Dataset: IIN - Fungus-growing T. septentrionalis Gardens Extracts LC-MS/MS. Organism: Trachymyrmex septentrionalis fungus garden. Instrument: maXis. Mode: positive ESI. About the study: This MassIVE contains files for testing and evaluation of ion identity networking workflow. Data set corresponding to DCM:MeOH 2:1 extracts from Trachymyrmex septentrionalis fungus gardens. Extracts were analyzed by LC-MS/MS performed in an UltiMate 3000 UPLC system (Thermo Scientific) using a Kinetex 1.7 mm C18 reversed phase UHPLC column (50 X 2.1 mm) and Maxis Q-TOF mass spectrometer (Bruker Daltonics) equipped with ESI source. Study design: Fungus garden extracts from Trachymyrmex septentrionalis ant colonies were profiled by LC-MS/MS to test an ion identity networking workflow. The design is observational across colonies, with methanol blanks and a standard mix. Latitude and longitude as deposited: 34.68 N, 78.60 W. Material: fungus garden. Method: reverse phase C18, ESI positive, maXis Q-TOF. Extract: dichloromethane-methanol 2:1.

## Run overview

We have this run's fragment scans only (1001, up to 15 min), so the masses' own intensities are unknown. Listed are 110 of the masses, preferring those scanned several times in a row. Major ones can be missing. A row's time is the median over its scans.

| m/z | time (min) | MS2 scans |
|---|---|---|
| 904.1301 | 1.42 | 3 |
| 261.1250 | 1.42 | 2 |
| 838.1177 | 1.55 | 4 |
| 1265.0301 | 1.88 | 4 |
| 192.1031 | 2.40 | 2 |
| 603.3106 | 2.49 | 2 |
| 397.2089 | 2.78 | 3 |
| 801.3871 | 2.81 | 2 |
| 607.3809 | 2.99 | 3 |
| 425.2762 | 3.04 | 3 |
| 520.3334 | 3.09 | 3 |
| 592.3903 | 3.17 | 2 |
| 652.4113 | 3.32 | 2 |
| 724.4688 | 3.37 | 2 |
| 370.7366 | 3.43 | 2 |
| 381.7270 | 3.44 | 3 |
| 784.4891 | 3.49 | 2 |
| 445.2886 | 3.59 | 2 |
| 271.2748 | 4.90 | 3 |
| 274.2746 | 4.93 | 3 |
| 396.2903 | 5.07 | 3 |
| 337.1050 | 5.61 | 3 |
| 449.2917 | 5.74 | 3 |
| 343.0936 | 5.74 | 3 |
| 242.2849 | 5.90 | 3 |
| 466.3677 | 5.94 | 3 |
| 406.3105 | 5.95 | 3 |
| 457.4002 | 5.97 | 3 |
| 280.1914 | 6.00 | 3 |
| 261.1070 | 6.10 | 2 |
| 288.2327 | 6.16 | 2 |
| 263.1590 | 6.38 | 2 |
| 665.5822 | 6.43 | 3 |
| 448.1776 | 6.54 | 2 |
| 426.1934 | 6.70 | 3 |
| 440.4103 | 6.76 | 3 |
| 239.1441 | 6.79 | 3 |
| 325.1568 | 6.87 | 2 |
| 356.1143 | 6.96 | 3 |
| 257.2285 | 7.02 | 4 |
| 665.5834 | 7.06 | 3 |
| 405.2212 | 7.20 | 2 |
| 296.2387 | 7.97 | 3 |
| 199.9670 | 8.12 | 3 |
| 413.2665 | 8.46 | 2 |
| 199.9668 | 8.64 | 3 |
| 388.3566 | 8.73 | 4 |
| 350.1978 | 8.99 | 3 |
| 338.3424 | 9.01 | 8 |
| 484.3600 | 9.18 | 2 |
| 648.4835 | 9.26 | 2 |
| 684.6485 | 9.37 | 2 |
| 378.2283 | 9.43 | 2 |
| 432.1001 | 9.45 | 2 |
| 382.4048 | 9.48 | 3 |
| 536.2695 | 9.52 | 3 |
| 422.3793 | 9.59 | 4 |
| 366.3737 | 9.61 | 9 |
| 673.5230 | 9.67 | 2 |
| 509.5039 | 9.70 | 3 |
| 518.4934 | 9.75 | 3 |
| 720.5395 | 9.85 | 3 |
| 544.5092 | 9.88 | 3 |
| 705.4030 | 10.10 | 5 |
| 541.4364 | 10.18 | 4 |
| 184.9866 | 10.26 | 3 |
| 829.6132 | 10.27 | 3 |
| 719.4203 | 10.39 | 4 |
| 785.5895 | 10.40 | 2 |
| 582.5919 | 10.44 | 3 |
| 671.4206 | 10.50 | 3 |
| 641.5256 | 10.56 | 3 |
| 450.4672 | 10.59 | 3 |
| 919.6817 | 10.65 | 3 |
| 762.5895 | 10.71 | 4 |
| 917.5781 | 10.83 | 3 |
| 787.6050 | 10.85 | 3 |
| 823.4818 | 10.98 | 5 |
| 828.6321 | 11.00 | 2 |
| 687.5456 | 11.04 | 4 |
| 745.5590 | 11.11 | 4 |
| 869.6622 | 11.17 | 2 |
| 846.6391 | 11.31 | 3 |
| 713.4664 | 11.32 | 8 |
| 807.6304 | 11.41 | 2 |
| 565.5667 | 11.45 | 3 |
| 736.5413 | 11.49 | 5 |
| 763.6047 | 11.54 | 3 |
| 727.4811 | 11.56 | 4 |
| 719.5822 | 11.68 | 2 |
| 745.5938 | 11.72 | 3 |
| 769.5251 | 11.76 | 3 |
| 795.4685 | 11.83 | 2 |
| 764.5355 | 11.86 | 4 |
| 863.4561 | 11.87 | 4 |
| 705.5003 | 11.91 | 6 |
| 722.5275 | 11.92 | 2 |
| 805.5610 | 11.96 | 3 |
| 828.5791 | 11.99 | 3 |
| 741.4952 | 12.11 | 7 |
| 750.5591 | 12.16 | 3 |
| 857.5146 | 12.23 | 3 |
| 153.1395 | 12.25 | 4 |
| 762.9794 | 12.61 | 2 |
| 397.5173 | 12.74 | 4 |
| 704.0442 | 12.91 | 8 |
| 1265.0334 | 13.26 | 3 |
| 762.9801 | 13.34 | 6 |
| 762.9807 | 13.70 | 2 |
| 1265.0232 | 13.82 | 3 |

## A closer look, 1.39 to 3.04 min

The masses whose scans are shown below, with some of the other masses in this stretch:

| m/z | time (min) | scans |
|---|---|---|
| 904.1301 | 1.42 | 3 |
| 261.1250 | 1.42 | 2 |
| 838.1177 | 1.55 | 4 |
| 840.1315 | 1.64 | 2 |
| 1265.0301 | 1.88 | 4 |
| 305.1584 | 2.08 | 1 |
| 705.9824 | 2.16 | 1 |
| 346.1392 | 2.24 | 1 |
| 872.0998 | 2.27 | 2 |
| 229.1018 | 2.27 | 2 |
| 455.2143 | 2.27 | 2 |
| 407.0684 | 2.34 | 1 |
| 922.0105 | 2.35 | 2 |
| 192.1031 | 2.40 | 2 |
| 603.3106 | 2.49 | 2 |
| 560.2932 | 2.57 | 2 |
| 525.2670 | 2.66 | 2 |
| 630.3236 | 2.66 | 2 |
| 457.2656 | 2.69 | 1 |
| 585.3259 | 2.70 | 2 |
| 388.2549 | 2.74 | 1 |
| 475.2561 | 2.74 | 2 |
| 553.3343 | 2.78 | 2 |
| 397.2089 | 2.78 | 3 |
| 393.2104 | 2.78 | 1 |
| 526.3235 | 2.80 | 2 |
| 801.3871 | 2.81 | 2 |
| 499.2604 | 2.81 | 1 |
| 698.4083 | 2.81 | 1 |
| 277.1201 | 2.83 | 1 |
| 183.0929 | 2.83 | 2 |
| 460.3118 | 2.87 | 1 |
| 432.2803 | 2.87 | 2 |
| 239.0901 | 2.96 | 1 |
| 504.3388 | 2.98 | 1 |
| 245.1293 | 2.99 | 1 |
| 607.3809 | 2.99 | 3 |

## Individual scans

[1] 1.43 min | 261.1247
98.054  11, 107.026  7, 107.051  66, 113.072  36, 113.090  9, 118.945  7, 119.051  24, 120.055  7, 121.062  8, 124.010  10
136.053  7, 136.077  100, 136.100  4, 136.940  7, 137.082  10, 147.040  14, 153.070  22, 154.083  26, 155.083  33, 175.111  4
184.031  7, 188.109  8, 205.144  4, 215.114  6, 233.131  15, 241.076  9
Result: [M+H]+ of C14H16N2O3; a weak lead is cyclo(tyrosyl-prolyl), O=C1NC(Cc2ccc(O)cc2)C(=O)N2CCCC12 or something close to it. Likely class: Carboxylic acids and derivatives.
Fragment ions:
  113.072 = C5H9N2O+
  121.062 = C3H9N2O3+
  136.077 = C8H10NO+
  153.070 = C12H9+
  155.083 = C7H11N2O2+
  175.111 = C12H15O+

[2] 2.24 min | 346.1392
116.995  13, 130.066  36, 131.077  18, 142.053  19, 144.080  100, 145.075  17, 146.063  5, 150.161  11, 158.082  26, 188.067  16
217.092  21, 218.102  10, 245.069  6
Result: Candidate ion formulas, none certain: C13H26NNaO6P+ 0.10. Small ions: 130.066 C9H8N+.

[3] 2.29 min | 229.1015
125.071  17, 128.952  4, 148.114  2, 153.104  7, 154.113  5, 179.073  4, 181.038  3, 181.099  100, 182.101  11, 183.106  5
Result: Ion formula C10H17N2O2S+; adduct and structure open.

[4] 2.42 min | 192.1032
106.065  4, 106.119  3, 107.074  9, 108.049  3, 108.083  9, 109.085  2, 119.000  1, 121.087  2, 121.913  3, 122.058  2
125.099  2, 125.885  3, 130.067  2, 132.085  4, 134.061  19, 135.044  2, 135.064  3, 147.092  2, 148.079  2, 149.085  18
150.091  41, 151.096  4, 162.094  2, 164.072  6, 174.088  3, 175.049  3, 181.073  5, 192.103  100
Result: Ion formula C11H14NO2+; adduct and structure open. This scan alone may not settle the call.
Fragment ions:
  106.065 = C7H8N+
  134.061 = C8H8NO+
  135.044 = C8H7O2+
  150.091 = C9H12NO+
  164.072 = C9H10NO2+
  192.103 = C11H14NO2+ precursor

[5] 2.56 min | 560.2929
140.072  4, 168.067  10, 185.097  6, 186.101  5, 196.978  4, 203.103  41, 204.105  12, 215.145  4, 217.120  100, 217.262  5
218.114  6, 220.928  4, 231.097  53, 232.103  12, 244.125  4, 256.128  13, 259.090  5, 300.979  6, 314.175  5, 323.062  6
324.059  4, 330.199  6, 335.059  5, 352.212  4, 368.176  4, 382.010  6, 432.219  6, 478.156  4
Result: C24H42N5O10+; most likely C24H41N5O10 as [M+H]+. No structure assigned. Likely class: Polypeptides.
Candidates for C24H41N5O10 [M+H]+, with the chance of each:
  CCC(C)C(NC(=O)C(CCC(=O)O)NC(=O)C(N)C(C)O)C(=O)N1CCCC1C(=O)NC(C(=O)O)C(C)O (in silico) 12%
  CC(C)CC(NC(=O)C(CCC(=O)O)NC(=O)C(N)C(C)O)C(=O)N1CCCC1C(=O)NC(C(=O)O)C(C)O (in silico) 7%
  something else 81%
Fragment ions:
  168.067 = C8H10NO3+
  185.097 = C13H13O+
  186.101 = C11H12N3+
  203.103 = C8H15N2O4+
  218.114 = C8H16N3O4+
  231.097 = C9H15N2O5+
  256.128 = C11H18N3O4+
  432.219 = C20H34NO9+

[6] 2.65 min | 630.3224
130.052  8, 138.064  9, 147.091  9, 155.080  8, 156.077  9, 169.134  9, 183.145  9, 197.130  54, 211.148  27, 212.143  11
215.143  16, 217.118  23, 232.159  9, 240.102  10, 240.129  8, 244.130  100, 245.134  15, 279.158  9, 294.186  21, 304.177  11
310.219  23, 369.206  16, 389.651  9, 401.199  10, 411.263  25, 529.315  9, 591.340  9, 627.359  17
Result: Best ion formula, uncertain: C30H44N7O8+. The call may need more than this one scan.
Candidates for C30H43N7O8 [M+H]+, with the chance of each:
  NCCCCC(NC(=O)C1CCC(=O)N1)C(=O)NC(Cc1ccccc1)C(=O)N1CCCC1C(=O)NC(CCC(N)=O)C(=O)O (in silico) 11%
  something else 89%
Fragment ions:
  147.091 = C9H11N2+
  156.077 = C6H10N3O2+
  169.134 = C9H17N2O+
  197.130 = C10H17N2O2+
  211.148 = C16H19+
  212.143 = C15H18N+
  215.143 = C15H19O+
  217.118 = C9H17N2O4+
  240.102 = C15H14NO2+
  240.129 = C6H18N5O5+
  529.315 = C27H41N6O5+

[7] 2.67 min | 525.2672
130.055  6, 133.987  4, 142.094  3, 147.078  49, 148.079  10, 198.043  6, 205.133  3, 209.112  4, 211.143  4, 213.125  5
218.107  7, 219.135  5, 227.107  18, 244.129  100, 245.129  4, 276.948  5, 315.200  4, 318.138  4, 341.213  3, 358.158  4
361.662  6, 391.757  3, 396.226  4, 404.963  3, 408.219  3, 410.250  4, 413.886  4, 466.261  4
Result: C23H37N6O8+; most likely C23H36N6O8 as [M+H]+. No structure assigned. Likely class: Polypeptides.
Candidates for C23H36N6O8 [M+H]+, with the chance of each:
  CC(C)CC(NC(=O)CNC(=O)C1CCC(=O)N1)C(=O)N1CCCC1C(=O)NC(CCC(N)=O)C(=O)O (in silico) 6%
  CCC(C)C(NC(=O)CNC(=O)C1CCC(=O)N1)C(=O)N1CCCC1C(=O)NC(CCC(N)=O)C(=O)O (in silico) 4%
  something else 90%
Fragment ions:
  213.125 = C10H17N2O3+
  227.107 = C15H15O2+
  244.129 = C10H18N3O4+
  358.158 = C15H24N3O7+

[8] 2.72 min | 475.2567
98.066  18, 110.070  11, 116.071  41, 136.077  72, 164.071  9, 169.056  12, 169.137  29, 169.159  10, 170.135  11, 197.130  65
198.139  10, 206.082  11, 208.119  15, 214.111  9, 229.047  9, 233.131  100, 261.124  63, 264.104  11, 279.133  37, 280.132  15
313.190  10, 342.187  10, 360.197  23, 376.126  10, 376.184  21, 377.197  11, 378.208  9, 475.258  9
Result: C24H35N4O6+; most likely C24H34N4O6 as [M+H]+. No structure assigned. Likely class: Polypeptides.
Candidates for C24H34N4O6 [M+H]+, with the chance of each:
  CC(C)C(N)C(=O)N1CCCC1C(=O)NC(Cc1ccc(O)cc1)C(=O)N1CCCC1C(=O)O (in silico) 23%
  something else 77%
Fragment ions:
  110.070 = C5H8N3+
  116.071 = C5H10NO2+
  136.077 = C8H10NO+
  164.071 = C9H10NO2+
  169.159 = C11H21O+
  206.082 = C11H12NO3+
  208.119 = C8H18NO5+
  229.047 = C8H9N2O6+
  233.131 = C18H17+
  261.124 = C14H17N2O3+
  279.133 = C14H19N2O4+
  280.132 = C18H18NO2+
  313.190 = C19H25N2O2+
  376.184 = C19H26N3O5+
  475.258 = C24H35N4O6+ precursor

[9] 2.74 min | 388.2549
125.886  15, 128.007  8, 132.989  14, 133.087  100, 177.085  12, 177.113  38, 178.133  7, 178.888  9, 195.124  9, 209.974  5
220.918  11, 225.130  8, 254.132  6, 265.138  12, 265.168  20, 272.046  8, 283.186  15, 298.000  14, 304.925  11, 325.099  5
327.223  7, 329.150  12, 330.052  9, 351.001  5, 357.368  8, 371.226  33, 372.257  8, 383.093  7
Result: Best ion formula, uncertain: C16H38NO9+.
Fragment ions:
  177.113 = C8H17O4+
  195.124 = C8H19O5+
  371.226 = C16H35O9+

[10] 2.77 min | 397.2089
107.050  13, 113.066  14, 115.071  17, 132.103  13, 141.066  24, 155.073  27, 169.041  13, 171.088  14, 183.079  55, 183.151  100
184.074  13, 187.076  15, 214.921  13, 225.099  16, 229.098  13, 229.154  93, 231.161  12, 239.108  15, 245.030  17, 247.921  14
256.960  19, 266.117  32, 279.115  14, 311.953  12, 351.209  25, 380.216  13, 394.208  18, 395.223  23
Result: Ion formula C18H29N4O6+; adduct and structure open. This scan alone may not settle the call.

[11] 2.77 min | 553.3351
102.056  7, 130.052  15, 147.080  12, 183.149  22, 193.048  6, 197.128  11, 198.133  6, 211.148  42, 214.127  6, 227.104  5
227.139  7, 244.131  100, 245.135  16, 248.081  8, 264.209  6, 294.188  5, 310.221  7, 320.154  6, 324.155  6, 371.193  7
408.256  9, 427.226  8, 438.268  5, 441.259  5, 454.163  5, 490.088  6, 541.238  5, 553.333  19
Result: Best ion formula, uncertain: C26H45N6O7+.
Candidates for C26H44N6O7 [M+H]+, with the chance of each:
  CC(C)CC(N)C(=O)N1CCCC1C(=O)NC(C(=O)N1CCCC1C(=O)NC(CCC(N)=O)C(=O)O)C(C)C 21%
  something else 79%
Fragment ions:
  102.056 = C4H8NO2+
  147.080 = C10H11O+
  183.149 = C10H19N2O+
  197.128 = C10H17N2O2+
  211.148 = C16H19+
  227.139 = C11H19N2O3+
  248.081 = C15H10N3O+
  320.154 = C11H22N5O6+
  324.155 = C15H22N3O5+
  371.193 = C16H27N4O6+
  438.268 = C21H36N5O5+
  553.333 = C26H45N6O7+ precursor

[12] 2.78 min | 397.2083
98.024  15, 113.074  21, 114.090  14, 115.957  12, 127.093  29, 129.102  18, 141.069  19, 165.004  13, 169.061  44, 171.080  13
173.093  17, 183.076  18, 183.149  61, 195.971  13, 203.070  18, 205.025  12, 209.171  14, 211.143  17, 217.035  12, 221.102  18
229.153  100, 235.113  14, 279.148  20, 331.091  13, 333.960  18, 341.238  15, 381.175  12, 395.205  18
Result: C18H29N4O6+; most likely C18H28N4O6 as [M+H]+. No structure assigned. Likely class: Polypeptides. This scan alone may not settle the call.
Candidates for C18H28N4O6 [M+H]+, with the chance of each:
  CCC(C)C(NC(=O)C1CCCN1C(=O)CNC(=O)C1CCC(=O)N1)C(=O)O (in silico) 10%
  CC(C)CC(NC(=O)C1CCCN1C(=O)CNC(=O)C1CCC(=O)N1)C(=O)O (in silico) 5%
  something else 85%
Fragment ions:
  98.024 = C4H4NO2+
  129.102 = C6H13N2O+
  141.069 = C11H9+
  169.061 = C7H9N2O3+
  171.080 = C12H11O+
  173.093 = C7H13N2O3+
  183.076 = C8H11N2O3+
  183.149 = C10H19N2O+
  203.070 = C12H11O3+
  205.025 = C9H5N2O4+
  211.143 = C11H19N2O2+
  217.035 = C9H5N4O3+
  229.153 = C11H21N2O3+
  381.175 = C17H25N4O6+

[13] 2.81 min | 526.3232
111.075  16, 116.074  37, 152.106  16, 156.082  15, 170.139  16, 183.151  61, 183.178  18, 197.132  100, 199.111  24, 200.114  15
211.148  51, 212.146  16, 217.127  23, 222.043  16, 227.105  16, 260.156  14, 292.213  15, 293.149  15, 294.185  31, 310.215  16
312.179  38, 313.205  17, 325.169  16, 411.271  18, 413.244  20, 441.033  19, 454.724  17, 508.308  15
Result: Best ion formula, uncertain: C25H44N5O7+.
Fragment ions:
  152.106 = C9H14NO+
  156.082 = C11H10N+
  170.139 = C7H16N5+
  197.132 = C15H17+
  199.111 = C14H15O+
  200.114 = C7H14N5O2+
  211.148 = C16H19+
  293.149 = C15H21N2O4+
  310.215 = C16H28N3O3+
  325.169 = C11H25N4O7+
  413.244 = C24H33N2O4+

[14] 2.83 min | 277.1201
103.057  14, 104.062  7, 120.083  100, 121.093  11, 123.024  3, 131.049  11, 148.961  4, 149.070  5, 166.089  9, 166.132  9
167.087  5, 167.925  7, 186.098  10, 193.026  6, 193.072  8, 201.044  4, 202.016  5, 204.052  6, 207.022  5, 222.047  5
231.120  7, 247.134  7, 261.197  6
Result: Best ion formula, uncertain: C14H17N2O4+. This scan alone may not settle the call. Some main peaks are unassigned, so the spectrum may be mixed.

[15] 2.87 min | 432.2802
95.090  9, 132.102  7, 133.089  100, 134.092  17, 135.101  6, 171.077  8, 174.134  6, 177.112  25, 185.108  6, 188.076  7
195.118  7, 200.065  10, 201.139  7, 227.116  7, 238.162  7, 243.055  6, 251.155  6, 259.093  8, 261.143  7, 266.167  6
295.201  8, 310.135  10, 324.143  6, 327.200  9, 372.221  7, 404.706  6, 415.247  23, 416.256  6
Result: Best ion formula, uncertain: C18H42NO10+. The call may need more than this one scan.
Fragment ions:
  135.101 = C6H15O3+
  177.112 = C8H17O4+
  195.118 = C15H15+
  327.200 = C14H31O8+
  372.221 = C15H34NO9+

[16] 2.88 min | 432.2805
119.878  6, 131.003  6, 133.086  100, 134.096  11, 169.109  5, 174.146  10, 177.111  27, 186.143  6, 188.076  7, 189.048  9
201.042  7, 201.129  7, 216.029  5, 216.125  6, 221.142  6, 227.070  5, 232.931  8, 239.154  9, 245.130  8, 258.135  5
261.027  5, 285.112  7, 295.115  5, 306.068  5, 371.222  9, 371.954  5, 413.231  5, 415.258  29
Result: Best ion formula, uncertain: C18H42NO10+. The call may need more than this one scan.
Candidates for C18H38O10 [M+NH4]+, with the chance of each:
  Nonaethylene glycol, OCCOCCOCCOCCOCCOCCOCCOCCOCCO 41%
  something else 59%
Fragment ions:
  133.086 = C6H13O3+
  177.111 = C8H17O4+

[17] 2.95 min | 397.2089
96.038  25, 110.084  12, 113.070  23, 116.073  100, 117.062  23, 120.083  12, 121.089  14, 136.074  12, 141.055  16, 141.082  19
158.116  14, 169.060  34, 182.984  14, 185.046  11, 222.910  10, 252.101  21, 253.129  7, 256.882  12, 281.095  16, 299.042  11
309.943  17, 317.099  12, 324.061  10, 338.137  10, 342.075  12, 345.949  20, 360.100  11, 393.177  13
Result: Best ion formula, uncertain: C18H29N4O6+. This scan alone may not settle the call. Some main peaks are unassigned, so the spectrum may be mixed.

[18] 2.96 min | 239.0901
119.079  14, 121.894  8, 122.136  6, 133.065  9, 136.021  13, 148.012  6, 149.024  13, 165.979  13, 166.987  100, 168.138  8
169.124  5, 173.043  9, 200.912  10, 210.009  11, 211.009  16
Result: Best ion formula, uncertain: C10H16NaO5+. This ion alone may not settle the call. Some main peaks are unassigned, so the spectrum may be mixed.

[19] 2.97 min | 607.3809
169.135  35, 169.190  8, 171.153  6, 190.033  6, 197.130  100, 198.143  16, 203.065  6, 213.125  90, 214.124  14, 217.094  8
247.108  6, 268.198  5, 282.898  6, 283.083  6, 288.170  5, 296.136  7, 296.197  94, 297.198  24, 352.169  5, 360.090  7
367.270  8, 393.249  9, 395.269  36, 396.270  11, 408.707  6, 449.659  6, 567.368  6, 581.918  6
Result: Ion formula C30H51N6O7+; adduct and structure open. Likely class: Polypeptides.
Fragment ions:
  169.135 = C9H17N2O+
  213.125 = C10H17N2O3+
  214.124 = C14H16NO+
  247.108 = C13H15N2O3+
  268.198 = C9H26N5O4+
  288.170 = C16H22N3O2+
  296.136 = C12H18N5O4+
  296.197 = C15H26N3O3+
  395.269 = C25H35N2O2+

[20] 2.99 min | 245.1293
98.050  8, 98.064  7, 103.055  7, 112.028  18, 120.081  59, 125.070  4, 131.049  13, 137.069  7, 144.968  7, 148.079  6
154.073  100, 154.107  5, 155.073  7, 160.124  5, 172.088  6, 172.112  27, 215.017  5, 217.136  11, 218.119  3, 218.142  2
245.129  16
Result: Ion formula C14H17N2O2+; adduct and structure open. Likely class: Carboxylic acids and derivatives.
Fragment ions:
  103.055 = C8H7+
  120.081 = C8H10N+
  125.070 = C6H9N2O+
  131.049 = C9H7O+
  137.069 = C7H9N2O+
  172.112 = C12H14N+
  245.129 = C14H17N2O2+ precursor

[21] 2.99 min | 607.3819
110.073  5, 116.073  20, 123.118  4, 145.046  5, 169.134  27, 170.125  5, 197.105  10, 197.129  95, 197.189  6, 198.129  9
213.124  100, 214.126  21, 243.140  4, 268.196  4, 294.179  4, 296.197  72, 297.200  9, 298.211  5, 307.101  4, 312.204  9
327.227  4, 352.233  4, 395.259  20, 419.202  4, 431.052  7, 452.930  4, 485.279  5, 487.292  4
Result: [M+H]+ of C30H50N6O7; a weak lead is CC(C)C(NC(=O)C1CCCN1)C(=O)NC(C(=O)NC(C(=O)N1CCCC1C(=O)N1CCCC1C(=O)O)C(C)C)C(C)C or something close to it. Likely class: Polypeptides.
Fragment ions:
  169.134 = C9H17N2O+
  197.129 = C10H17N2O2+
  213.124 = C10H17N2O3+
  268.196 = C9H26N5O4+
  296.197 = C15H26N3O3+
  298.211 = C15H28N3O3+
  487.292 = C26H39N4O5+

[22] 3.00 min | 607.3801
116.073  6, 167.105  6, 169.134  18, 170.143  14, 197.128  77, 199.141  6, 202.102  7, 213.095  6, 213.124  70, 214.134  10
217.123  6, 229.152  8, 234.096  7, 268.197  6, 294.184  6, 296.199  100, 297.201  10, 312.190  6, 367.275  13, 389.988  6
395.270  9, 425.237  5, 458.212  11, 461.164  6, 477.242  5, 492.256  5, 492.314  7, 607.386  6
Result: [M+H]+ of C30H50N6O7; a weak lead is CC(C)C(NC(=O)C1CCCN1)C(=O)NC(C(=O)NC(C(=O)N1CCCC1C(=O)N1CCCC1C(=O)O)C(C)C)C(C)C or something close to it.
Fragment ions:
  167.105 = C6H11N6+
  169.134 = C9H17N2O+
  197.128 = C10H17N2O2+
  213.124 = C10H17N2O3+
  214.134 = C13H16N3+
  217.123 = C14H17O2+
  234.096 = C9H16NO6+
  268.197 = C9H26N5O4+
  294.184 = C20H24NO+
  296.199 = C20H26NO+
  367.275 = C24H35N2O+
  395.270 = C25H35N2O2+
  425.237 = C20H33N4O6+
  477.242 = C22H33N6O6+
  492.314 = C25H42N5O5+
  607.386 = C30H51N6O7+ precursor

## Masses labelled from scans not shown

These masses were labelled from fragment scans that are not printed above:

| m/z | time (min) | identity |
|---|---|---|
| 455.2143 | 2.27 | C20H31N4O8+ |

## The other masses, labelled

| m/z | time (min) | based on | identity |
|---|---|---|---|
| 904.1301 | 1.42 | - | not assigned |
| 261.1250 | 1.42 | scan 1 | tentatively cyclo(tyrosyl-prolyl) or an isomer, C14H16N2O3 [M+H]+ |
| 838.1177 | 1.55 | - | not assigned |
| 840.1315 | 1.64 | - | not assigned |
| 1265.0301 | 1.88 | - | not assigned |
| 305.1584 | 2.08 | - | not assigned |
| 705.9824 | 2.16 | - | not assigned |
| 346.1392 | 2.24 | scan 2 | not assigned |
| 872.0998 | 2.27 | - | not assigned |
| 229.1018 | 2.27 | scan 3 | probably C10H17N2O2S+ |
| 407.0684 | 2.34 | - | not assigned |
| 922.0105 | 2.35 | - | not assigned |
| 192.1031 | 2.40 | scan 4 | probably C11H14NO2+ |
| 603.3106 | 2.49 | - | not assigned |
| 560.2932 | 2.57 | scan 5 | probably C24H41N5O10 [M+H]+ |
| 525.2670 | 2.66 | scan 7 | probably C23H36N6O8 [M+H]+ |
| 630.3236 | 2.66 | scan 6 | tentatively C30H44N7O8+ |
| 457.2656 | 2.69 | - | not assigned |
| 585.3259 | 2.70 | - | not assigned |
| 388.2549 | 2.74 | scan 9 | tentatively C16H38NO9+ |
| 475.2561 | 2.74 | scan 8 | probably C24H34N4O6 [M+H]+ |
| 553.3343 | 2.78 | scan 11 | tentatively C26H45N6O7+ |
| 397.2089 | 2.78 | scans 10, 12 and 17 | probably C18H28N4O6 [M+H]+ |
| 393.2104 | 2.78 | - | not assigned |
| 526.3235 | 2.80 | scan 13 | tentatively C25H44N5O7+ |
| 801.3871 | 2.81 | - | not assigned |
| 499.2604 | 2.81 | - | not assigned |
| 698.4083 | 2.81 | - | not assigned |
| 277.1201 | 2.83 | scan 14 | tentatively C14H17N2O4+ (the spectrum may be mixed) |
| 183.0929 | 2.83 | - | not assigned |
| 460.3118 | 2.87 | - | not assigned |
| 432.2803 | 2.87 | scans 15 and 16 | tentatively C18H42NO10+ |
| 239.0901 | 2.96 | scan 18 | tentatively C10H16NaO5+ (the spectrum may be mixed) |
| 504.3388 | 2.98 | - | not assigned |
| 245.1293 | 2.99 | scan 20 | C14H17N2O2+ |
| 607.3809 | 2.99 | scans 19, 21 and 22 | tentatively CC(C)C(NC(=O)C1CCCN1)C(=O)NC(C(=O)NC(C(=O)N1CCCC1C(=O)N1CCCC1C(=O)O)C(C)C)C(C)C or an isomer, C30H50N6O7 [M+H]+ |